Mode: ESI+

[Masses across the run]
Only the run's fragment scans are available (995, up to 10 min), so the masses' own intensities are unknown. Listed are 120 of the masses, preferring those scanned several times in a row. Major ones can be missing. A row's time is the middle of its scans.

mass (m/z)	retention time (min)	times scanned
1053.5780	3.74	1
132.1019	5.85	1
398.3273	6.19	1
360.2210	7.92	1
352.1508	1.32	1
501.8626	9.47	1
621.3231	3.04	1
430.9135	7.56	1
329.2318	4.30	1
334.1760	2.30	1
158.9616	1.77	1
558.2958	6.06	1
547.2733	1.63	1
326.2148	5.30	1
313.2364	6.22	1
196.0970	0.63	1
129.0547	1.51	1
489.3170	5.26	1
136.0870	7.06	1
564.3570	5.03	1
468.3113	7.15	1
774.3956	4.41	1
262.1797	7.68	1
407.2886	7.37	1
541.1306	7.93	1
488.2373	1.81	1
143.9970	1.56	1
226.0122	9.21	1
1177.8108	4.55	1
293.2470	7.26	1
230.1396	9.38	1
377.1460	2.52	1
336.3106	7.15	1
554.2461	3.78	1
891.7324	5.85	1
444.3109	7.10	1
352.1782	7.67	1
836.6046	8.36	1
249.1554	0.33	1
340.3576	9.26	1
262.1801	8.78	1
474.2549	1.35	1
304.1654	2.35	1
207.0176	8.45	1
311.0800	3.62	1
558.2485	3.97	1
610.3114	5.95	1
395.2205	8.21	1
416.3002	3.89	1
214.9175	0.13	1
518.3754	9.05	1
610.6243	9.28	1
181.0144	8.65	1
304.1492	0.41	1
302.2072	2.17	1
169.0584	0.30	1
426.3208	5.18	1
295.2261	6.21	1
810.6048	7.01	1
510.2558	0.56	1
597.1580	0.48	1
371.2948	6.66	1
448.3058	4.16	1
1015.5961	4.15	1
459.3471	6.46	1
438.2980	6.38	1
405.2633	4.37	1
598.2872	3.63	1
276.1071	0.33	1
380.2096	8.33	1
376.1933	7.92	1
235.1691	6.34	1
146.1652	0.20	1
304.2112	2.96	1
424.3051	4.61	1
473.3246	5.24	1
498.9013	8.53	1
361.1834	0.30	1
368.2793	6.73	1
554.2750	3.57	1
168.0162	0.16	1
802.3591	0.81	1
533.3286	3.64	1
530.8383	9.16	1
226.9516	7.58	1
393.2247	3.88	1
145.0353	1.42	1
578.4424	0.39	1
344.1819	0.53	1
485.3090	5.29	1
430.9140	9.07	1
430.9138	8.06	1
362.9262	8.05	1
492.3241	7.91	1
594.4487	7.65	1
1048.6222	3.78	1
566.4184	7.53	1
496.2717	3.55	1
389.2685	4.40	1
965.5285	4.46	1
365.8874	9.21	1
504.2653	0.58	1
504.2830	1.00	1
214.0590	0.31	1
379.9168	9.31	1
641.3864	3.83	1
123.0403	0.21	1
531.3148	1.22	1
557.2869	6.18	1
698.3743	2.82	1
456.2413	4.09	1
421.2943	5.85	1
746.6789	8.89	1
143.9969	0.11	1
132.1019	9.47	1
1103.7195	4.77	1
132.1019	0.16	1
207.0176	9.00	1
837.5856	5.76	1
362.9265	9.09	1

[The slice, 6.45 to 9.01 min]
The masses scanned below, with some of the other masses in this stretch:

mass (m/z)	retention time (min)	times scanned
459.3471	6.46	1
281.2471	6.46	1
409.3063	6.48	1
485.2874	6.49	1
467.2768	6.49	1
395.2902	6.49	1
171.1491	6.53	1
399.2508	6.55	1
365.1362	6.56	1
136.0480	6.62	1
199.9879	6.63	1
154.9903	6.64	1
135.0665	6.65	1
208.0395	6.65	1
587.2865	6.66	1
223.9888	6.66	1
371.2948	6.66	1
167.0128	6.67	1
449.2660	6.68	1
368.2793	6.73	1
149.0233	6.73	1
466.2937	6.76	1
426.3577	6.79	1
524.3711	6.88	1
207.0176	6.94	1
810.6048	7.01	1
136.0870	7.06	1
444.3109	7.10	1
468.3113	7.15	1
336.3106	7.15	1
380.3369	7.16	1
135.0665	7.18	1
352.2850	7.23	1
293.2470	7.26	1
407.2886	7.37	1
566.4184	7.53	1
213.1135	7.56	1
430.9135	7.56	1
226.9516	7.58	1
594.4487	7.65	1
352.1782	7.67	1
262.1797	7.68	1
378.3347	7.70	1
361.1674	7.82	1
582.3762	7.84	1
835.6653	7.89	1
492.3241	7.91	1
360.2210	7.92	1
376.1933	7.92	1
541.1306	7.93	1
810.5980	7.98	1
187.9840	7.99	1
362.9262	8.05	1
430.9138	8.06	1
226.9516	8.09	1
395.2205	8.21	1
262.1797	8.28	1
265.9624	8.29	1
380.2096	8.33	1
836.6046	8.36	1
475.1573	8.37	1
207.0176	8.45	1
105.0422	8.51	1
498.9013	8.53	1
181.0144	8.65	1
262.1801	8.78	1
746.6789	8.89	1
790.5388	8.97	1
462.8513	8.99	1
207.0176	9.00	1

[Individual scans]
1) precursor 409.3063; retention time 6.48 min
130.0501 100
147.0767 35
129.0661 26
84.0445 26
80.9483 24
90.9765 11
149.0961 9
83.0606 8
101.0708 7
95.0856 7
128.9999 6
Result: Tentatively the lipid FA 18:2 amide of glutamine (C23H40N2O4, [M+H]+). (p = 0.56).
Assigned peaks:
83.0606: C4H7N2+
84.0445: C4H6NO+
95.0856: C7H11+
101.0708: C4H9N2O+
129.0661: C5H9N2O2+
130.0501: C5H8NO3+
147.0767: C5H11N2O3+
149.0961: C10H13O+

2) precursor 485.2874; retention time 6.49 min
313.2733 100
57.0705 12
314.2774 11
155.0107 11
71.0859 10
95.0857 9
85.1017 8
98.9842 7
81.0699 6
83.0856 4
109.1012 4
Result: [M+H]+ of C22H45O9P. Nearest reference: LPG 16:0; the fit is partial.
Assigned peaks:
109.1012: C8H13+
155.0107: C3H8O5P+
313.2733: C19H37O3+

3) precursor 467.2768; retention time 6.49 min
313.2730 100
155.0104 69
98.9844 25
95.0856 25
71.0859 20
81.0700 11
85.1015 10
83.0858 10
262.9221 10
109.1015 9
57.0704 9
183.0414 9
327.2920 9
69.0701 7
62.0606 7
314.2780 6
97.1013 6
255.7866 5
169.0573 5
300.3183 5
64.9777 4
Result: Comes out with scan 2, and together they fit one molecule, C22H45O9P, as [M+H]+ there and [M+H-H2O]+ here. That would make the ion C22H44O8P+.
Assigned peaks:
57.0704: C4H9+
69.0701: C5H9+
71.0859: C5H11+
81.0700: C6H9+
83.0858: C6H11+
85.1015: C6H13+
95.0856: C7H11+
97.1013: C7H13+
98.9844: H4O4P+
109.1015: C8H13+
155.0104: C3H8O5P+
183.0414: C5H12O5P+
313.2730: C19H37O3+

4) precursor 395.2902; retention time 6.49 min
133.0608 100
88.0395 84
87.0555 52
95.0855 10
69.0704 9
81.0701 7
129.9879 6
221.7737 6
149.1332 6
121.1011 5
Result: Tentatively the lipid FA 18:2 amide of asparagine (C22H38N2O4, [M+H]+). (p = 0.68).
Assigned peaks:
69.0704: C5H9+
81.0701: C6H9+
87.0555: C3H7N2O+
88.0395: C3H6NO2+
95.0855: C7H11+
121.1011: C9H13+
133.0608: C4H9N2O3+
149.1332: C11H17+

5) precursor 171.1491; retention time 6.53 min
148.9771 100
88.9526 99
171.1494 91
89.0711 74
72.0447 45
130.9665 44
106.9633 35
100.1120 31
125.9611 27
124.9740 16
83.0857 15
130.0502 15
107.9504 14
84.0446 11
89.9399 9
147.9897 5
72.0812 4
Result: Ion C9H19N2O+, likely [M+H]+ of C9H18N2O; structure open. Much of the strong signal is not assigned to this ion.

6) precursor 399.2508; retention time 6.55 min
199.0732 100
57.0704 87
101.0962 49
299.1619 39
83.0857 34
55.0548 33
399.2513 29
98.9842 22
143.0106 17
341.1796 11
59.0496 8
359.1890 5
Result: Likely Tri(butoxyethyl)phosphate, CCCCOCCOP(=O)(OCCOCCCC)OCCOCCCC (C18H39O7P, [M+H]+). (p = 0.86). Likely class: Organic phosphoric acids and derivatives.
Assigned peaks:
55.0548: C4H7+
57.0704: C4H9+ from *CCCC
59.0496: C3H7O+
83.0857: C6H11+
98.9842: H4O4P+
101.0962: C6H13O+ from *CCOCCCC
143.0106: C2H8O5P+
199.0732: C6H16O5P+
299.1619: C12H28O6P+ from *OP(=O)(OCCOCCCC)OCCOCCCC
399.2513: C18H40O7P+ (precursor)
Structure candidates for C18H39O7P [M+H]+, most likely first:
0.86 Tri(butoxyethyl)phosphate, CCCCOCCOP(=O)(OCCOCCCC)OCCOCCCC
0.14 something else

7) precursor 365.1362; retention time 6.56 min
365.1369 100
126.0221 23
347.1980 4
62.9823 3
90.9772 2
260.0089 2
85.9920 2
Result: Ion formula probably C20H22NaO5+. Another ion of the same compound would help confirm this.

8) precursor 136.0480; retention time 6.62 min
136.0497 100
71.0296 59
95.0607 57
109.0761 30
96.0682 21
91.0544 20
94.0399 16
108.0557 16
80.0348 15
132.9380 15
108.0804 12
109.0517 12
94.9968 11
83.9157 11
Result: Ion formula probably C4H7N3NaO+. Another ion of the same compound would help confirm this.

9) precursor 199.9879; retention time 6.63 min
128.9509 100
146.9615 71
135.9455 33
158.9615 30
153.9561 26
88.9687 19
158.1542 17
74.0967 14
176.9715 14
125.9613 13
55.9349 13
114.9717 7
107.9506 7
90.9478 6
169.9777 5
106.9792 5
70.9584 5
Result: Likely inorganic or metal-containing ion. (p = 0.80)

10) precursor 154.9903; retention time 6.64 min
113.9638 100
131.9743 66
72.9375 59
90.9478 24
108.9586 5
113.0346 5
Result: Likely inorganic or metal-containing ion. (p = 0.80)

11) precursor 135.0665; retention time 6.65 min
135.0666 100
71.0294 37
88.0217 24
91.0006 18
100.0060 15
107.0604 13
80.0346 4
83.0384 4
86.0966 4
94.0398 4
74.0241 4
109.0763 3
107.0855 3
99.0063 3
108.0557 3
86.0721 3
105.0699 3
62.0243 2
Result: Ion formula probably C6H7N4+.

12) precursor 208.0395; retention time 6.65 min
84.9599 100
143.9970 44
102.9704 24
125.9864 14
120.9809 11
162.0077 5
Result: Probably not a sample metabolite as such: calcium adduct ion, CaC7H10N3O2+. (p = 0.80)

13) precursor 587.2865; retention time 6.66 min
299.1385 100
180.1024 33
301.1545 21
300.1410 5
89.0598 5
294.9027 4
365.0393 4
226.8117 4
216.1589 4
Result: Ion C33H39N4O6+, likely [M+H]+ of C33H38N4O6; structure open. (p = 0.95). Likely class: Tetrapyrroles and derivatives.
Assigned peaks:
180.1024: C10H14NO2+
216.1589: C11H22NO3+
299.1385: C17H19N2O3+
301.1545: C17H21N2O3+
Structure candidates for C33H38N4O6 [M+H]+, most likely first:
0.44 C=CC1=C(C)C(=Cc2[nH]c(Cc3[nH]c(CC4NC(=O)C(C)=C4C=C)c(C)c3CCC(=O)O)c(CCC(=O)O)c2C)NC1=O
0.56 something else

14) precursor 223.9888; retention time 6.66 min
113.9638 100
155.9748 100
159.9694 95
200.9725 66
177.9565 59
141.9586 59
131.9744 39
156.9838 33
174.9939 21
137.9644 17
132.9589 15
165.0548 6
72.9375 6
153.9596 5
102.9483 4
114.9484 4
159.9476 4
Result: Likely inorganic or metal-containing ion. (p = 0.80)

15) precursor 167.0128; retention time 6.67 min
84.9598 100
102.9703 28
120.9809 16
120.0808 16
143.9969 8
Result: Probably not a sample metabolite as such: calcium adduct ion, CaC5H7N2O2+. (p = 0.86)

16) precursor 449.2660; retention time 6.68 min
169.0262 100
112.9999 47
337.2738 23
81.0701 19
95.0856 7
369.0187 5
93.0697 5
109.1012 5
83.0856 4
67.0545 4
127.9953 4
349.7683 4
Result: [M+H]+ of C22H41O7P; a weak lead is CCCCCC=CCC=CCCCCCCCC(=O)OCC(O)COP(=O)(O)OC or something close to it. (p = 0.52).
Assigned peaks:
67.0545: C5H7+
81.0701: C6H9+
83.0856: C6H11+
93.0697: C7H9+
95.0856: C7H11+
109.1012: C8H13+
112.9999: CH6O4P+
169.0262: C4H10O5P+
337.2738: C21H37O3+

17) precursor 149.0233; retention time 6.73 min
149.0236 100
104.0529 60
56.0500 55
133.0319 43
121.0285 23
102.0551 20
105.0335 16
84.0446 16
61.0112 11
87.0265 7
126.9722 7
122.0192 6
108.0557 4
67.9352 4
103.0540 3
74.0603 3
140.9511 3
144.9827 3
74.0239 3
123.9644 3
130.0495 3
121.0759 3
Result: Ion formula probably C8H5O3+.

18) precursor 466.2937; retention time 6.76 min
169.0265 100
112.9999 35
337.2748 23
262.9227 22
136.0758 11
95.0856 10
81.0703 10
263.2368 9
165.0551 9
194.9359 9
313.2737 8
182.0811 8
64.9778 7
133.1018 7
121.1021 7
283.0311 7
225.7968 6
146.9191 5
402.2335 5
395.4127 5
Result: Appears at about the same time as scan 16, and together they fit one molecule, C22H41O7P, as [M+H]+ there and [M+NH4]+ here. That would make the ion C22H45NO7P+.
Assigned peaks:
81.0703: C6H9+
95.0856: C7H11+
112.9999: CH6O4P+
121.1021: C9H13+
133.1018: C10H13+
136.0758: C8H10NO+
165.0551: C9H9O3+
169.0265: C4H10O5P+
182.0811: C9H12NO3+
263.2368: C18H31O+
313.2737: C19H37O3+
337.2748: C21H37O3+

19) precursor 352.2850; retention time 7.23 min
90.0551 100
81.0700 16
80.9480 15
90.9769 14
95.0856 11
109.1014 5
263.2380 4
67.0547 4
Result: Level 3: C21H37NO3 | [M+H]+ | FA 18:2 amide of alanine or isomer. Compound class: N-acyl amide.
Assigned peaks:
67.0547: C5H7+
81.0700: C6H9+
90.0551: C3H8NO2+
95.0856: C7H11+
109.1014: C8H13+
263.2380: C18H31O+

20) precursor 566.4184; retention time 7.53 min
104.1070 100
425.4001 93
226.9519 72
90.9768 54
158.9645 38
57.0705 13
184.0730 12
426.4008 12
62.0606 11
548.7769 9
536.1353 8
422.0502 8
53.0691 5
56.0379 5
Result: Ion formula probably C29H61NO7P+. (p = 0.88). Likely class: Glycerophospholipids.
Assigned peaks:
57.0705: C4H9+
62.0606: C2H8NO+
104.1070: C5H14NO+
184.0730: C5H15NO4P+
425.4001: C27H53O3+

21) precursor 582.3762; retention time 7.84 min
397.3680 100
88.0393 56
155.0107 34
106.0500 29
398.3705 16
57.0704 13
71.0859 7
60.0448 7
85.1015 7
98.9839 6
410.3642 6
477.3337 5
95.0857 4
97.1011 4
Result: [M+H]+ of LPS 22:0, C28H56NO9P. (p = 0.92).
Assigned peaks:
57.0704: C4H9+
60.0448: C2H6NO+
71.0859: C5H11+
85.1015: C6H13+
88.0393: C3H6NO2+
95.0857: C7H11+
97.1011: C7H13+
98.9839: H4O4P+
106.0500: C3H8NO3+
155.0107: C3H8O5P+
397.3680: C25H49O3+
410.3642: C25H48NO3+
477.3337: C25H50O6P+

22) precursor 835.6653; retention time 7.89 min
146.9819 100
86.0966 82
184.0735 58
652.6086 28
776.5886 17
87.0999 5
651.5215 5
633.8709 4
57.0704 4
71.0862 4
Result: Ion C47H93N2NaO6P+, likely [M+Na]+ of C47H93N2O6P; structure open. (p = 0.96). Likely class: Sphingolipids.
Assigned peaks:
57.0704: C4H9+
71.0862: C5H11+
86.0966: C5H12N+
146.9819: C2H5NaO4P+

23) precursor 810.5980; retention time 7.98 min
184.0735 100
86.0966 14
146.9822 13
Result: Ion C46H85NO8P+, likely [M+H]+ of C46H84NO8P; structure open. (p = 0.92). Likely class: Glycerophospholipids.
Assigned peaks:
86.0966: C5H12N+
184.0735: C5H15NO4P+

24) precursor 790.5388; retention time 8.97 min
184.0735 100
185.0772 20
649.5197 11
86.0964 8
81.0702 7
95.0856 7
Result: The ion is C45H77NO8P+. (p = 1.00). Likely class: Glycerophospholipids.
Assigned peaks:
81.0702: C6H9+
86.0964: C5H12N+
95.0856: C7H11+
184.0735: C5H15NO4P+
649.5197: C43H69O4+

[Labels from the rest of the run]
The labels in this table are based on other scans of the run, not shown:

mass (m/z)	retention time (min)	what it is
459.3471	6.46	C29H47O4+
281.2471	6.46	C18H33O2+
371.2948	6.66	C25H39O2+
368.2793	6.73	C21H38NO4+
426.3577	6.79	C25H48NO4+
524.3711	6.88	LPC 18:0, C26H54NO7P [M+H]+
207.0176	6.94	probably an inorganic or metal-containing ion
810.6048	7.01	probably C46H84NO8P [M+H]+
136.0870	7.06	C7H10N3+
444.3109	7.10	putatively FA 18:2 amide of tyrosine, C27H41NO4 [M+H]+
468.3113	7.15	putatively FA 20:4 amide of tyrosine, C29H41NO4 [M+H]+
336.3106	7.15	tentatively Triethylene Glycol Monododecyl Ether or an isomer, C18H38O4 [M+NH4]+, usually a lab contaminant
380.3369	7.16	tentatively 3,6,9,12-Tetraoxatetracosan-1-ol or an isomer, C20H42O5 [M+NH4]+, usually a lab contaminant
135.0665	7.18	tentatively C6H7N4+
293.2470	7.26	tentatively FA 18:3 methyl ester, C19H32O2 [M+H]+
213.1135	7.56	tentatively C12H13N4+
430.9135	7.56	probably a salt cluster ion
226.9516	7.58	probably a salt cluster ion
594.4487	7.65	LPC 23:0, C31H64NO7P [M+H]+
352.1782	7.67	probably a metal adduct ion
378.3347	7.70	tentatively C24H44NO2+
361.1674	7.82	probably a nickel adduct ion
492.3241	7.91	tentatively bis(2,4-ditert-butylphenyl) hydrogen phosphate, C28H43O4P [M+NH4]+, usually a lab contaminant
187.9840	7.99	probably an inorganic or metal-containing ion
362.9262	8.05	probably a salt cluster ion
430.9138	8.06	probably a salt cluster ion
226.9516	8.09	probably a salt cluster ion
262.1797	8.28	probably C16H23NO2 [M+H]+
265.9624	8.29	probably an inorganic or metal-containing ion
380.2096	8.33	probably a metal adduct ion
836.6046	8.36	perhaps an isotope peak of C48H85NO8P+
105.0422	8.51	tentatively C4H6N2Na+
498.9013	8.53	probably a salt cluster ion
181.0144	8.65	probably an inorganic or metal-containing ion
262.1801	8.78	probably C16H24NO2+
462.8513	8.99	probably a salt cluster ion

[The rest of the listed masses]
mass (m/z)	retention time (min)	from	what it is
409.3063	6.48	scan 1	tentatively FA 18:2 amide of glutamine, C23H40N2O4 [M+H]+
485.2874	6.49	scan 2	tentatively LPG 16:0 or an isomer, C22H45O9P [M+H]+
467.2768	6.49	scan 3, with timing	probably [M+H-H2O]+ of the molecule that gives 485.2874 (tentatively LPG 16:0 or an isomer)
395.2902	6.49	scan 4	tentatively FA 18:2 amide of asparagine, C22H38N2O4 [M+H]+
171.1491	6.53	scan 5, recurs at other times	probably C9H18N2O [M+H]+ (the spectrum may be mixed) (perhaps background, or a peak's tail)
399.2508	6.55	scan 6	likely Tri(butoxyethyl)phosphate, C18H39O7P [M+H]+, usually a lab contaminant
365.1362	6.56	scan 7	tentatively C20H22NaO5+
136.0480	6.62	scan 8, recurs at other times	tentatively C4H7N3NaO+ (perhaps background, or a peak's tail)
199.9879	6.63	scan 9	probably an inorganic or metal-containing ion
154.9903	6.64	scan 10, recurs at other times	probably an inorganic or metal-containing ion (perhaps background, or a peak's tail)
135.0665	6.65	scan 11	tentatively C6H7N4+
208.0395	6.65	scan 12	probably a calcium adduct ion
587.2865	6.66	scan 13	probably C33H38N4O6 [M+H]+
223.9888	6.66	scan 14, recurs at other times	probably an inorganic or metal-containing ion (perhaps background, or a peak's tail)
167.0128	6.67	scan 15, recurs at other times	probably a calcium adduct ion (perhaps background, or a peak's tail)
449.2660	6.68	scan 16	tentatively CCCCCC=CCC=CCCCCCCCC(=O)OCC(O)COP(=O)(O)OC or an isomer, C22H41O7P [M+H]+
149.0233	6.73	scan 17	tentatively C8H5O3+
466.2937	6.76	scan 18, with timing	probably [M+NH4]+ of the molecule that gives 449.2660 (tentatively CCCCCC=CCC=CCCCCCCCC(=O)OCC(O)COP(=O)(O)OC or an isomer)
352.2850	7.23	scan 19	tentatively FA 18:2 amide of alanine or an isomer, C21H37NO3 [M+H]+
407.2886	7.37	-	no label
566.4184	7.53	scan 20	tentatively C29H61NO7P+
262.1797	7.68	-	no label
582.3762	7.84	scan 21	LPS 22:0, C28H56NO9P [M+H]+
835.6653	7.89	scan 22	probably C47H93N2O6P [M+Na]+
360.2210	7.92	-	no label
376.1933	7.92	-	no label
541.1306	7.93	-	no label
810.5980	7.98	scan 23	probably C46H84NO8P [M+H]+
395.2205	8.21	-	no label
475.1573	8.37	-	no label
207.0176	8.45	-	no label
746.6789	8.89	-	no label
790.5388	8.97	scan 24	C45H77NO8P+
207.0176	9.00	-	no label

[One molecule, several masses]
- At 6.49 min, 2 masses probably come from one molecule, tentatively LPG 16:0 or an isomer (C22H45O9P): 485.2874 [M+H]+ and 467.2768 [M+H-H2O]+.
- At 6.68 min, 2 masses probably come from one molecule, tentatively CCCCCC=CCC=CCCCCCCCC(=O)OCC(O)COP(=O)(O)OC or an isomer (C22H41O7P): 449.2660 [M+H]+ and 466.2937 [M+NH4]+.